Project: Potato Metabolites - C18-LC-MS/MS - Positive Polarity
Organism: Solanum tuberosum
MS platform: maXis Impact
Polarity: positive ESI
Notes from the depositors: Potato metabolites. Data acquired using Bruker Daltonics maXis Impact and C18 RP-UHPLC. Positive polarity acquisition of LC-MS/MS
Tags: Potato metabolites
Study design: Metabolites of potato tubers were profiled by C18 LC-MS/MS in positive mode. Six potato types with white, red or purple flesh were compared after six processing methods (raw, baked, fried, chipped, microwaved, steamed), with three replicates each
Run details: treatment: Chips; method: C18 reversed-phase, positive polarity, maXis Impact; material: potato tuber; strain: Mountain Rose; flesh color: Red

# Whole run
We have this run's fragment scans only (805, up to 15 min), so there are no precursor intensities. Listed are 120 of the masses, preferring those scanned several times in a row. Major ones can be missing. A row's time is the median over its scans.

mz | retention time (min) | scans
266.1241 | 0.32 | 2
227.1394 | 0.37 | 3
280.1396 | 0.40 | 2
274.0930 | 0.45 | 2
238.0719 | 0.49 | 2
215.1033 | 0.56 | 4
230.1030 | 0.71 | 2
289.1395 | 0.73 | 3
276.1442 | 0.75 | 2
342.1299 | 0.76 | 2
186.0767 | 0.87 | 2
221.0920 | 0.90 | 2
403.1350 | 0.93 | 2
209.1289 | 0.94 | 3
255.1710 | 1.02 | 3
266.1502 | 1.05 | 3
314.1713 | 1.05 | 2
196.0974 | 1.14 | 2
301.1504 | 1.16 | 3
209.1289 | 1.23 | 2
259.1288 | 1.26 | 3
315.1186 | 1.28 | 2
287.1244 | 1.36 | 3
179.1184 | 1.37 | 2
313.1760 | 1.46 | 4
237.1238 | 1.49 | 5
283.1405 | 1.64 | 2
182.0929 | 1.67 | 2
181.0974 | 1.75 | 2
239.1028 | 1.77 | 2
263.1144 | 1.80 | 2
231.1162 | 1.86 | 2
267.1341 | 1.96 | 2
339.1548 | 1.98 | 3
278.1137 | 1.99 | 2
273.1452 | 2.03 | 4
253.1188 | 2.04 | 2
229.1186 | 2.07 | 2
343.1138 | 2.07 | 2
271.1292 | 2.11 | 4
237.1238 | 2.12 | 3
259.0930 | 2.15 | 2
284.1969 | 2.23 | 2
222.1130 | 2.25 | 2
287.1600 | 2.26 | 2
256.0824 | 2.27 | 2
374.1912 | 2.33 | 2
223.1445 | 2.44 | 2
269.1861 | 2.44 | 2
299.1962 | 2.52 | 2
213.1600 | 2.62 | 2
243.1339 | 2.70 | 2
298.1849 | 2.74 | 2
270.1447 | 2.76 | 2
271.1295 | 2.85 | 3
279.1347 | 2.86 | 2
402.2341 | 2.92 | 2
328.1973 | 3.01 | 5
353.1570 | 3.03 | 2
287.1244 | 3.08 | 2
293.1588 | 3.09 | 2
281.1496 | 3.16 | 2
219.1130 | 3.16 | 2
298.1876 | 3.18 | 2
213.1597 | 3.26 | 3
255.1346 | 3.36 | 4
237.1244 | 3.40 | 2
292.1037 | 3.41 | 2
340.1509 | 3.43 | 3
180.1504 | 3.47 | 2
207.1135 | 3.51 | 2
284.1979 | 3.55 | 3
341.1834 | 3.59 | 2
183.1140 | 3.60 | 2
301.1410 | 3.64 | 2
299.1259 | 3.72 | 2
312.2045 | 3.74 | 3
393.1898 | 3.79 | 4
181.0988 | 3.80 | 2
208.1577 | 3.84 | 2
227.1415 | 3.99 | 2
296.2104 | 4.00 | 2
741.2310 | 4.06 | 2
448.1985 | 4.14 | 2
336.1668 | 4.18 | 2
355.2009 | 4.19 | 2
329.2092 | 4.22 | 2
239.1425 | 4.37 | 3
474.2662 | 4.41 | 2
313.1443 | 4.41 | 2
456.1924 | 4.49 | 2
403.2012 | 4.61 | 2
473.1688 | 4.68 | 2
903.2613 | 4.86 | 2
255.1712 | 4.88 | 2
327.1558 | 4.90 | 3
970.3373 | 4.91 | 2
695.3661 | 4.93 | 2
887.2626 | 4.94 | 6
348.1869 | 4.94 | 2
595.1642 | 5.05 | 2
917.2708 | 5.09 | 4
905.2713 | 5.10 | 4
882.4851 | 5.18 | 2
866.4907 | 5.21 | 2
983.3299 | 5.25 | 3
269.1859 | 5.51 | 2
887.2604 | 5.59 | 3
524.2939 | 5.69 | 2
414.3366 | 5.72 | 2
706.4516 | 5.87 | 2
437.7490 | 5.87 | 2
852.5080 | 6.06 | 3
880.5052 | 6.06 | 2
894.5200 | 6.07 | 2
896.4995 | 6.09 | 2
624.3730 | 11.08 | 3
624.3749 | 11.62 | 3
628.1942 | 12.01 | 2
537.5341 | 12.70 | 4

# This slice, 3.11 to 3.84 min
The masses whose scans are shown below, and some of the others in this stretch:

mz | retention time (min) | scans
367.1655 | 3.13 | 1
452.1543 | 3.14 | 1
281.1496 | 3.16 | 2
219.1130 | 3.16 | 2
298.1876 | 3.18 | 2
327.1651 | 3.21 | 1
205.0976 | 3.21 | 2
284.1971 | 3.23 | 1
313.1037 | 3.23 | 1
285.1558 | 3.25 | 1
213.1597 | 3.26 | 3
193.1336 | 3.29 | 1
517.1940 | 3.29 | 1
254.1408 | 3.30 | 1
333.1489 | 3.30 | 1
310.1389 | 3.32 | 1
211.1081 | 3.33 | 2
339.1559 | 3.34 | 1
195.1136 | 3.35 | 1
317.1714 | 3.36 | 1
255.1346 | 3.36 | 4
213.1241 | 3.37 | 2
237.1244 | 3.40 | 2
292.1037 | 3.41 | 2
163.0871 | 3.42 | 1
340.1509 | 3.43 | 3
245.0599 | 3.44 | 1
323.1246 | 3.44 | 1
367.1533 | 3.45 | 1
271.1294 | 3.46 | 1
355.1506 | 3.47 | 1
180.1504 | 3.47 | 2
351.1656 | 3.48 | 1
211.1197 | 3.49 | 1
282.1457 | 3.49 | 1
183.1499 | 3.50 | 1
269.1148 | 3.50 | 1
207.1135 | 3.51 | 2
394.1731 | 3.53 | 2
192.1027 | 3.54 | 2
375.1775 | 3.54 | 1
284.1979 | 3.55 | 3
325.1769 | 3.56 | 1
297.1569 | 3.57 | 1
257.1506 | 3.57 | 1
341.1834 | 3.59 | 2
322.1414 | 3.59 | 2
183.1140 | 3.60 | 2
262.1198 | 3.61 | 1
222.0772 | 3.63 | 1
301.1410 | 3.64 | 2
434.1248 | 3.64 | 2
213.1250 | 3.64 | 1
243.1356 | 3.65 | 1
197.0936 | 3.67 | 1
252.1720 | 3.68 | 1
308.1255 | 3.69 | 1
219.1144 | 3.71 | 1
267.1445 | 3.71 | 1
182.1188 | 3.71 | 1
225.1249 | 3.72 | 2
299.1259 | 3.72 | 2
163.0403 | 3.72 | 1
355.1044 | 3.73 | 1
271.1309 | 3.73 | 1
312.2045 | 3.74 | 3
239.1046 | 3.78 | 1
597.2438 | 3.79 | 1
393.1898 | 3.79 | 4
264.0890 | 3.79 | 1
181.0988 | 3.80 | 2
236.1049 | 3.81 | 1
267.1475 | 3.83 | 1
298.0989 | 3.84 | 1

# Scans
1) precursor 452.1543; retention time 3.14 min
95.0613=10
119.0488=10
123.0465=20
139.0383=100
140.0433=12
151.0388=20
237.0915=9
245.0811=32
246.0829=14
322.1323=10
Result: Ion formula C21H26NO10+; adduct and structure open. Likely class: Flavonoids.
Peaks:
- 119.0488 C8H7O+
- 139.0383 C7H7O3+
- 151.0388 C8H7O3+
- 237.0915 C16H13O2+
- 245.0811 C14H13O4+

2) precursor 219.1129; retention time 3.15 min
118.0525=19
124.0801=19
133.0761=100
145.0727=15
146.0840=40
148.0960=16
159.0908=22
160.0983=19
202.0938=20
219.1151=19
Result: C12H15N2O2+; most likely C12H14N2O2 as [M+H]+. No structure assigned.
Possible structures for C12H14N2O2 [M+H]+ (probability):
- 7-methyl-2-propyl-3H-benzimidazole-5-carboxylic acid, CCCc1nc2c(C)cc(C(=O)O)cc2[nH]1 12%
- CC1Nc2ccccc2NC2COC(=O)C12 11%
- something else 77%
Peaks:
- 118.0525 C7H6N2+•
- 133.0761 C8H9N2+
- 146.0840 C9H10N2+•
- 159.0908 C10H11N2+
- 160.0983 C10H12N2+•
- 219.1151 C12H15N2O2+ precursor

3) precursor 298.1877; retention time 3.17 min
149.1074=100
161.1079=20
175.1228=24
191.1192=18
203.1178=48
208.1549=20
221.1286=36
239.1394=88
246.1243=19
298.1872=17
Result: Ion formula probably C13H24N5O3+.
Peaks:
- 149.1074 C9H13N2+
- 161.1079 C10H13N2+
- 175.1228 C11H15N2+
- 191.1192 C11H15N2O+
- 203.1178 C12H15N2O+
- 208.1549 C10H18N5+
- 221.1286 C12H17N2O2+
- 239.1394 C12H19N2O3+
- 298.1872 C13H24N5O3+ precursor

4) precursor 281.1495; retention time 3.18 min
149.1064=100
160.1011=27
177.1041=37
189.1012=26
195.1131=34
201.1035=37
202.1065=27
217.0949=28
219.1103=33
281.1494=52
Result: Ion formula probably C14H21N2O4+.

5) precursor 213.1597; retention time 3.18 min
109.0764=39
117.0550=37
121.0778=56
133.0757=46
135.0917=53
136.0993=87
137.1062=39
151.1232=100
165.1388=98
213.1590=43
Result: C11H21N2O2+; most likely C11H20N2O2 as [M+H]+. No structure assigned.

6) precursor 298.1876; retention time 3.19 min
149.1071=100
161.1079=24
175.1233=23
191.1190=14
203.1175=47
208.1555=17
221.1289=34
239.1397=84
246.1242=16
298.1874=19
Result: Ion formula probably C13H24N5O3+.
Peaks:
- 149.1071 C9H13N2+
- 161.1079 C10H13N2+
- 175.1233 C11H15N2+
- 191.1190 C11H15N2O+
- 203.1175 C12H15N2O+
- 208.1555 C10H18N5+
- 221.1289 C12H17N2O2+
- 239.1397 C12H19N2O3+
- 298.1874 C13H24N5O3+ precursor

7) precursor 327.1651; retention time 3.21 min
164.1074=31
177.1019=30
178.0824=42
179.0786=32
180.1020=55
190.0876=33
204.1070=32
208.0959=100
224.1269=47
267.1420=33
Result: Tentative formulas, best first: C14H23N4O5+ 0.15.

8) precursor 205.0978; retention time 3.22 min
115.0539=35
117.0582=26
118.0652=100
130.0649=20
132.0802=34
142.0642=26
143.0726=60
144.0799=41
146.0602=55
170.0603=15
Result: [M+H]+, C11H12N2O2, NC(Cc1c[nH]c2ccccc12)C(=O)O, Tryptophan [level 2]. Class: Organoheterocyclic compounds / Indoles and derivatives.
Peaks:
- 115.0539 C9H7+
- 117.0582 C8H7N+•
- 118.0652 C8H8N+
- 130.0649 C9H8N+ indolylmethyl (quinolinium)
- 132.0802 C9H10N+
- 142.0642 C10H8N+
- 143.0726 C10H9N+•
- 144.0799 C10H10N+
- 146.0602 C9H8NO+
- 170.0603 C11H8NO+

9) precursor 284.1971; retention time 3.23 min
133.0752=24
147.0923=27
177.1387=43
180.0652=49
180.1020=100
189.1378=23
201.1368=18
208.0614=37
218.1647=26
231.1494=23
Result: Ion formula probably C14H26N3O3+. This scan alone may not settle the call.
Peaks:
- 133.0752 C8H9N2+
- 177.1387 C11H17N2+
- 180.1020 C10H14NO2+
- 189.1378 C12H17N2+
- 218.1647 C13H20N3+
- 231.1494 C14H19N2O+

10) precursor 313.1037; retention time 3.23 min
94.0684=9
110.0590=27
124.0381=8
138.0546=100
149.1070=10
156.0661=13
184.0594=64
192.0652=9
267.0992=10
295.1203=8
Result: Ion formula probably C13H17N2O7+.
Peaks:
- 110.0590 C6H8NO+
- 124.0381 C6H6NO2+
- 138.0546 C7H8NO2+
- 149.1070 C9H13N2+
- 156.0661 C7H10NO3+
- 184.0594 C8H10NO4+
- 192.0652 C10H10NO3+
- 267.0992 C12H15N2O5+

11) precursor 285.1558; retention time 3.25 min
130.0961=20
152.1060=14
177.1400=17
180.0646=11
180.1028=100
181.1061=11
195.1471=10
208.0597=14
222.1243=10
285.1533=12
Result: Tentative formulas, best first: C12H21N4O4+ 0.49.

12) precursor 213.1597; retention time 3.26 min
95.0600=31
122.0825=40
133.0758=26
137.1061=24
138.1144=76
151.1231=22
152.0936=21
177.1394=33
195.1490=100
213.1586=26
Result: C11H21N2O2+; most likely C11H20N2O2 as [M+H]+. No structure assigned. Likely class: Azoles.
Peaks:
- 95.0600 C5H7N2+
- 122.0825 C7H10N2+•
- 133.0758 C8H9N2+
- 137.1061 C8H13N2+
- 151.1231 C9H15N2+
- 152.0936 C8H12N2O+•
- 177.1394 C11H17N2+
- 195.1490 C11H19N2O+
- 213.1586 C11H21N2O2+ precursor

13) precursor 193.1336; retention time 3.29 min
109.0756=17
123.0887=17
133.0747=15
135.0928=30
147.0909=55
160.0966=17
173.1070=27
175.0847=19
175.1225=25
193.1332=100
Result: C11H17N2O+; most likely C11H16N2O as [M+H]+. No structure assigned.

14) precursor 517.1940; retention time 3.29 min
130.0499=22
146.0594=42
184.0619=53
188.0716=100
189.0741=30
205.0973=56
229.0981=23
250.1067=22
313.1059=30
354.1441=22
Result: Small ions: 130.0499 C5H8NO3+.

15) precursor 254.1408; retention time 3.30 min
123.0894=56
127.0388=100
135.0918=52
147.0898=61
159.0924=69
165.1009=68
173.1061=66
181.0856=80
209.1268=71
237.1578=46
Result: Not annotated.

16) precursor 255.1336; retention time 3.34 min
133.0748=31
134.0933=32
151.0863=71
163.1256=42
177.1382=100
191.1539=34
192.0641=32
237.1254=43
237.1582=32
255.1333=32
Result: Ion formula probably C12H19N2O4+.
Peaks:
- 133.0748 C8H9N2+
- 151.0863 C8H11N2O+
- 177.1382 C11H17N2+
- 192.0641 C10H10NO3+
- 255.1333 C12H19N2O4+ precursor

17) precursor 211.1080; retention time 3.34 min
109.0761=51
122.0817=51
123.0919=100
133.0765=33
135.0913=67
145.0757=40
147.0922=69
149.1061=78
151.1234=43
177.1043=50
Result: Ion formula C10H15N2O3+; adduct and structure open.
Peaks:
- 109.0761 C6H9N2+
- 122.0817 C4H12NO3+
- 123.0919 C7H11N2+
- 133.0765 C8H9N2+
- 145.0757 C9H9N2+
- 149.1061 C9H13N2+

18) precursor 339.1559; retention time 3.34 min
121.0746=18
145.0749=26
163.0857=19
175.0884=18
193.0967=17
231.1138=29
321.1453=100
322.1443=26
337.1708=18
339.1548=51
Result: Mass differences fit H2O to 321.1453, C6H10O4 to 193.0967.

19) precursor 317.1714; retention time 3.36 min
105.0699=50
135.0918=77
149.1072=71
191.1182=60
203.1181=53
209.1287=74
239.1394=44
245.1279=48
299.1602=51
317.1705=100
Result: C14H25N2O6+; most likely C14H24N2O6 as [M+H]+. No structure assigned. Likely class: Diazines.
Peaks:
- 105.0699 C8H9+
- 149.1072 C9H13N2+
- 191.1182 C11H15N2O+
- 203.1181 C12H15N2O+
- 209.1287 C11H17N2O2+
- 239.1394 C12H19N2O3+
- 245.1279 C14H17N2O2+
- 299.1602 C14H23N2O5+
- 317.1705 C14H25N2O6+ precursor

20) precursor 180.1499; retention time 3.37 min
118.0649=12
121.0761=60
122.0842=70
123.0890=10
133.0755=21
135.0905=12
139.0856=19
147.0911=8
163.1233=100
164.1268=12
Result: C10H18N3+; most likely C10H17N3 as [M+H]+. No structure assigned. This scan alone may not settle the call.
Peaks:
- 121.0761 C7H9N2+
- 122.0842 C7H10N2+•
- 163.1233 C10H15N2+

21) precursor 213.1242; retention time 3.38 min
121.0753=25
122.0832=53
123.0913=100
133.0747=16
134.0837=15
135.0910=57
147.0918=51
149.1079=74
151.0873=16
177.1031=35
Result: C10H17N2O3+; most likely C10H16N2O3 as [M+H]+. No structure assigned. Likely class: Diazines.
Possible structures for C10H16N2O3 [M+H]+ (probability):
- 4-(5,6-dimethylpyrazin-2-yl)butane-1,2,3-triol, Cc1ncc(CC(O)C(O)CO)nc1C 13%
- Cc1cnc(C)c(CC(O)C(O)CO)n1 (in silico) 6%
- Cc1cnc(CC(O)C(O)CO)c(C)n1 (in silico) 3%
- something else 78%
Peaks:
- 121.0753 C7H9N2+
- 122.0832 C7H10N2+•
- 123.0913 C7H11N2+
- 133.0747 C8H9N2+
- 134.0837 C8H10N2+•
- 149.1079 C9H13N2+
- 151.0873 C8H11N2O+
- 177.1031 C10H13N2O+

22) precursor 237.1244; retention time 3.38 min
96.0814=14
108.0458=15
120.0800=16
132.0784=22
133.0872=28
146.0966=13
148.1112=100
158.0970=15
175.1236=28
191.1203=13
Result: C12H17N2O3+; most likely C12H16N2O3 as [M+H]+. No structure assigned.
Peaks:
- 96.0814 C6H10N+
- 120.0800 C8H10N+
- 146.0966 C10H12N+
- 148.1112 C10H14N+
- 158.0970 C11H12N+
- 175.1236 C11H15N2+

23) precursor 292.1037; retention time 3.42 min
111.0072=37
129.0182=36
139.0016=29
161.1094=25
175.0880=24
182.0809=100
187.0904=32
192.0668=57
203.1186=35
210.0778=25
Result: C11H18NO8+; most likely C11H17NO8 as [M+H]+. No structure assigned. Likely class: Carboxylic acids and derivatives. This scan alone may not settle the call.
Possible structures for C11H17NO8 [M+H]+ (probability):
- CC(C)C(NC(=O)CC(O)(CC(=O)O)C(=O)O)C(=O)O (in silico) 8%
- CC(C)C(NC(=O)C(O)(CC(=O)O)CC(=O)O)C(=O)O (in silico) 6%
- something else 86%
Peaks:
- 111.0072 C5H3O3+
- 129.0182 C5H5O4+
- 182.0809 C9H12NO3+
- 192.0668 C10H10NO3+

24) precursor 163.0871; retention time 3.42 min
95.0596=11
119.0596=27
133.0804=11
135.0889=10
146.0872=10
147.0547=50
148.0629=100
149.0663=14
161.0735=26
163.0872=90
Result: C9H11N2O+; most likely C9H10N2O as [M+H]+. No structure assigned.
Peaks:
- 95.0596 C5H7N2+
- 119.0596 C7H7N2+
- 147.0547 C8H7N2O+
- 148.0629 C8H8N2O+•
- 163.0872 C9H11N2O+ precursor

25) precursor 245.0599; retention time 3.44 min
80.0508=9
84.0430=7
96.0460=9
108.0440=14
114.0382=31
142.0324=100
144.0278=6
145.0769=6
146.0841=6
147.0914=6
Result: Ion formula probably C9H13N2O4S+. Likely class: Carboxylic acids and derivatives.
Peaks:
- 108.0440 C6H6NO+
- 114.0382 C5H8NS+
- 142.0324 C6H8NOS+
- 144.0278 C5H6NO4+
- 145.0769 C9H9N2+

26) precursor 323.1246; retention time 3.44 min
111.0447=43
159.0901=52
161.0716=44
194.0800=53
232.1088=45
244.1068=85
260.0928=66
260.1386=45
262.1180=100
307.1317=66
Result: Ion formula probably C15H19N2O6+. Another ion of the same compound would help confirm this.

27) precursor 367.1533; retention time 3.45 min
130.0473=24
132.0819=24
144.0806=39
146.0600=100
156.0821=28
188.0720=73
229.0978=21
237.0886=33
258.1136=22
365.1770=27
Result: Small ions: 144.0806 C10H10N+, 132.0819 C9H10N+.

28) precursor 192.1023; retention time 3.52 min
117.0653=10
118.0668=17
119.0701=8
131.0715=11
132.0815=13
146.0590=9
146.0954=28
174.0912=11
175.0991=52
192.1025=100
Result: Ion formula C11H14NO2+; adduct and structure open.
Peaks:
- 132.0815 C9H10N+
- 146.0590 C9H8NO+
- 146.0954 C10H12N+
- 174.0912 C11H12NO+
- 175.0991 C11H13NO+•
- 192.1025 C11H14NO2+ precursor

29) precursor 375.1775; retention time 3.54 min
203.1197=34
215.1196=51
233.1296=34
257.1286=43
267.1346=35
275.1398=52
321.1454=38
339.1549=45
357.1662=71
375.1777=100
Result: C16H27N2O8+; most likely C16H26N2O8 as [M+H]+. No structure assigned.
Peaks:
- 233.1296 C13H17N2O2+
- 257.1286 C15H17N2O2+
- 267.1346 C13H19N2O4+
- 275.1398 C15H19N2O3+
- 321.1454 C16H21N2O5+
- 339.1549 C16H23N2O6+
- 357.1662 C16H25N2O7+
- 375.1777 C16H27N2O8+ precursor

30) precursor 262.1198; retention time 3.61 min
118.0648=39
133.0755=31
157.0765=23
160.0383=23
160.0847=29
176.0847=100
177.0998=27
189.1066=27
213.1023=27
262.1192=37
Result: Ion formula probably C13H16N3O3+.
Peaks:
- 118.0648 C8H8N+
- 133.0755 C8H9N2+
- 157.0765 C10H9N2+
- 160.0383 C9H6NO2+
- 262.1192 C13H16N3O3+ precursor

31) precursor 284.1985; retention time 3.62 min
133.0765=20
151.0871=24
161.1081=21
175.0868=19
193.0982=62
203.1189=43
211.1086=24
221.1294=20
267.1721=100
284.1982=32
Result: Ion formula C14H26N3O3+; adduct and structure open.
Peaks:
- 133.0765 C8H9N2+
- 151.0871 C8H11N2O+
- 203.1189 C12H15N2O+
- 211.1086 C10H15N2O3+
- 221.1294 C12H17N2O2+
- 267.1721 C14H23N2O3+
- 284.1982 C14H26N3O3+ precursor

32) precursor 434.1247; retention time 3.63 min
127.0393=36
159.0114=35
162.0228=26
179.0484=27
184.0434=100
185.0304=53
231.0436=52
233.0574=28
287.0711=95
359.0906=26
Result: C16H24N3O9S+; most likely C16H23N3O9S as [M+H]+. No structure assigned. Likely class: Carboxylic acids and derivatives.
Peaks:
- 127.0393 C6H7O3+
- 159.0114 C6H7O3S+
- 162.0228 C5H8NO3S+
- 184.0434 C8H10NO2S+
- 185.0304 C4H9O8+
- 233.0574 C8H13N2O4S+
- 287.0711 C11H15N2O5S+
- 359.0906 C14H19N2O7S+

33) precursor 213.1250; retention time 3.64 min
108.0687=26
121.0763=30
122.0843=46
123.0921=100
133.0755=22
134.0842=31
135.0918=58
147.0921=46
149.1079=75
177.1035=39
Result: C10H17N2O3+; most likely C10H16N2O3 as [M+H]+. No structure assigned. Likely class: Diazines.
Possible structures for C10H16N2O3 [M+H]+ (probability):
- 4-(5,6-dimethylpyrazin-2-yl)butane-1,2,3-triol, Cc1ncc(CC(O)C(O)CO)nc1C 13%
- Cc1cnc(C)c(CC(O)C(O)CO)n1 (in silico) 6%
- Cc1cnc(CC(O)C(O)CO)c(C)n1 (in silico) 3%
- something else 78%
Peaks:
- 108.0687 C6H8N2+•
- 121.0763 C7H9N2+
- 122.0843 C7H10N2+•
- 123.0921 C7H11N2+
- 133.0755 C8H9N2+
- 134.0842 C8H10N2+•
- 149.1079 C9H13N2+

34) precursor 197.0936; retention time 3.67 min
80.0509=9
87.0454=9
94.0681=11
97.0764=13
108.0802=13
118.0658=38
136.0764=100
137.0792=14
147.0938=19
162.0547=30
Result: Ion formula C9H13N2O3+; adduct and structure open.
Peaks:
- 97.0764 C5H9N2+
- 108.0802 C7H10N+
- 118.0658 C8H8N+
- 136.0764 C8H10NO+
- 162.0547 C9H8NO2+

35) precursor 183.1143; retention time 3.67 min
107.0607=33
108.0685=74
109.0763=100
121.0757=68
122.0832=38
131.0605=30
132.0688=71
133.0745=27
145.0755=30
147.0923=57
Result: C9H15N2O2+; most likely C9H14N2O2 as [M+H]+. No structure assigned. Likely class: Diazines.
Peaks:
- 107.0607 C6H7N2+
- 108.0685 C6H8N2+•
- 109.0763 C6H9N2+
- 121.0757 C7H9N2+
- 122.0832 C7H10N2+•
- 131.0605 C8H7N2+
- 132.0688 C8H8N2+•

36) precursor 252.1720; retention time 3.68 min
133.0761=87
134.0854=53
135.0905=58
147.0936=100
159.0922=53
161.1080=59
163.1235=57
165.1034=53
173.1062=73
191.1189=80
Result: Mass differences fit C3H9NO2 to 161.1080.

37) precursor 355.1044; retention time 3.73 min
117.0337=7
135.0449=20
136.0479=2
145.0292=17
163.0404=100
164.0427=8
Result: Ion formula C16H19O9+; adduct and structure open. This scan alone may not settle the call.

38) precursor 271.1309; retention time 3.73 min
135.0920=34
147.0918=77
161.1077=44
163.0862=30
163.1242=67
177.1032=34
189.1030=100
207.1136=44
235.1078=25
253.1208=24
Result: C12H19N2O5+; most likely C12H18N2O5 as [M+H]+. No structure assigned.
Peaks:
- 161.1077 C10H13N2+
- 163.0862 C9H11N2O+
- 177.1032 C10H13N2O+
- 189.1030 C11H13N2O+
- 207.1136 C11H15N2O2+
- 235.1078 C12H15N2O3+

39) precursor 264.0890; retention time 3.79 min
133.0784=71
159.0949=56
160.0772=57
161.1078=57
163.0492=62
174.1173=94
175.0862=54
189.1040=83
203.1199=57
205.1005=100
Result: No confident match or formula.

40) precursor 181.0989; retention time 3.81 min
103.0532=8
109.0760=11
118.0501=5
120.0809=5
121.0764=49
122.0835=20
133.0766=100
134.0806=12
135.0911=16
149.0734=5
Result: Ion formula C9H13N2O2+; adduct and structure open.
Peaks:
- 103.0532 C8H7+
- 109.0760 C6H9N2+
- 120.0809 C8H10N+
- 121.0764 C7H9N2+
- 122.0835 C7H10N2+•
- 133.0766 C8H9N2+

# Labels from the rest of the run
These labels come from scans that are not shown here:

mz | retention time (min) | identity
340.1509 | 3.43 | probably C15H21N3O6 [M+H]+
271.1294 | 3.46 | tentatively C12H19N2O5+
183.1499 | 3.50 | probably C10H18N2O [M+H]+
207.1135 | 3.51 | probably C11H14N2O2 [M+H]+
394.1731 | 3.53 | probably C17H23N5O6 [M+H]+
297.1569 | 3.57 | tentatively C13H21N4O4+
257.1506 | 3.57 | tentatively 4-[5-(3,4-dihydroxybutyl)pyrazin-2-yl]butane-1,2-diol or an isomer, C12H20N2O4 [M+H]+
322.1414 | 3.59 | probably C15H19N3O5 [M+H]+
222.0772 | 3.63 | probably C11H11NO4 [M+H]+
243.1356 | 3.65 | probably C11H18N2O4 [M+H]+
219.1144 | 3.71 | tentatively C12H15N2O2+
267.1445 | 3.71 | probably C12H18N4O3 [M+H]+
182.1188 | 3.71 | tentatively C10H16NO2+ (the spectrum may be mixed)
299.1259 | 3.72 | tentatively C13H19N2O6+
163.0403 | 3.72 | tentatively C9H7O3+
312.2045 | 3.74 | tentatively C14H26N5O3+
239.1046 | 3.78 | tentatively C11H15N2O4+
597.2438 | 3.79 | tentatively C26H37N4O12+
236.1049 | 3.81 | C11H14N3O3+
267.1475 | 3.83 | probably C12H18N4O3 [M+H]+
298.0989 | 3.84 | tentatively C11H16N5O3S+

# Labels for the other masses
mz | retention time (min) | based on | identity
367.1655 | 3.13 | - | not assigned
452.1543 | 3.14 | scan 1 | C21H26NO10+
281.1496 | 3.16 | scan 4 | tentatively C14H21N2O4+
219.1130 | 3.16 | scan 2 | probably C12H14N2O2 [M+H]+
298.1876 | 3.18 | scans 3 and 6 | tentatively C13H24N5O3+
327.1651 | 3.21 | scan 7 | not assigned
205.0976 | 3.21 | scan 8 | putatively Tryptophan, C11H12N2O2 [M+H]+
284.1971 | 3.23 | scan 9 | tentatively C14H26N3O3+
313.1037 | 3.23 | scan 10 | tentatively C13H17N2O7+
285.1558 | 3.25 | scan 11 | not assigned
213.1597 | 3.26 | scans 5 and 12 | probably C11H20N2O2 [M+H]+
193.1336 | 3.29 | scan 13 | probably C11H16N2O [M+H]+
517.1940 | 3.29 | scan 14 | not assigned
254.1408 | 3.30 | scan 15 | not assigned
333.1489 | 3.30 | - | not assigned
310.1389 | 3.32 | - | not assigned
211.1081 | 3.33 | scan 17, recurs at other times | C10H15N2O3+ (perhaps background, or a peak's tail)
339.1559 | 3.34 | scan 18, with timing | probably [M+Na]+ of the molecule that gives 317.1714 (C14H24N2O6)
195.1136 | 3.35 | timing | probably [M+H-H2O]+ of the molecule that gives 213.1241 (C10H16N2O3)
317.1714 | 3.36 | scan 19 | probably C14H24N2O6 [M+H]+
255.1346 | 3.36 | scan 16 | tentatively C12H19N2O4+
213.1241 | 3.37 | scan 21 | probably C10H16N2O3 [M+H]+
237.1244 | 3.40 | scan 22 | probably C12H16N2O3 [M+H]+
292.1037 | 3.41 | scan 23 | probably C11H17NO8 [M+H]+
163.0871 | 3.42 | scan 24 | probably C9H10N2O [M+H]+
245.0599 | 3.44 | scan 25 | tentatively C9H13N2O4S+
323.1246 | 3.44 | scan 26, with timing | probably [M+H-NH3]+ of the molecule that gives 340.1509 (C15H21N3O6)
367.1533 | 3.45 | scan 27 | not assigned
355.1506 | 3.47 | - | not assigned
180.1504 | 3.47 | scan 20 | probably C10H17N3 [M+H]+
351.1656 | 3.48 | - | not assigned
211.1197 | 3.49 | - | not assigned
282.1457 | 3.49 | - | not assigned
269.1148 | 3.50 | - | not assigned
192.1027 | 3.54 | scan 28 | C11H14NO2+
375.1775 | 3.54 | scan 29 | probably C16H26N2O8 [M+H]+
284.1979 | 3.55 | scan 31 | C14H26N3O3+
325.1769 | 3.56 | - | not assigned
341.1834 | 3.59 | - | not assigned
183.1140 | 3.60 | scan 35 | probably C9H14N2O2 [M+H]+
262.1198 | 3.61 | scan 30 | tentatively C13H16N3O3+
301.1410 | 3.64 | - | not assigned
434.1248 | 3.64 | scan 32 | probably C16H23N3O9S [M+H]+
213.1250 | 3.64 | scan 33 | probably C10H16N2O3 [M+H]+
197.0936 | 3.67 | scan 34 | C9H13N2O3+
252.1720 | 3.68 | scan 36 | not assigned
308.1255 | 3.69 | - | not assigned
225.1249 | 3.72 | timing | probably [M+H-H2O]+ of the molecule that gives 243.1356 (C11H18N2O4)
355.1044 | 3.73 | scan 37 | probably C16H19O9+
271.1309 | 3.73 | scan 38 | probably C12H18N2O5 [M+H]+
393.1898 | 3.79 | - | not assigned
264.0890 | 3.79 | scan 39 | not assigned
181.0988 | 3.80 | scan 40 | C9H13N2O2+

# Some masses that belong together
- At 3.36 min, 2 masses probably come from one molecule, C14H24N2O6: 317.1714 [M+H]+ and 339.1559 [M+Na]+.
- At 3.37 min, 2 masses probably come from one molecule, C10H16N2O3: 213.1241 [M+H]+ and 195.1136 [M+H-H2O]+.
- At 3.43 min, 2 masses probably come from one molecule, C15H21N3O6: 340.1509 [M+H]+ and 323.1246 [M+H-NH3]+.
- At 3.65 min, 2 masses probably come from one molecule, C11H18N2O4: 243.1356 [M+H]+ and 225.1249 [M+H-H2O]+.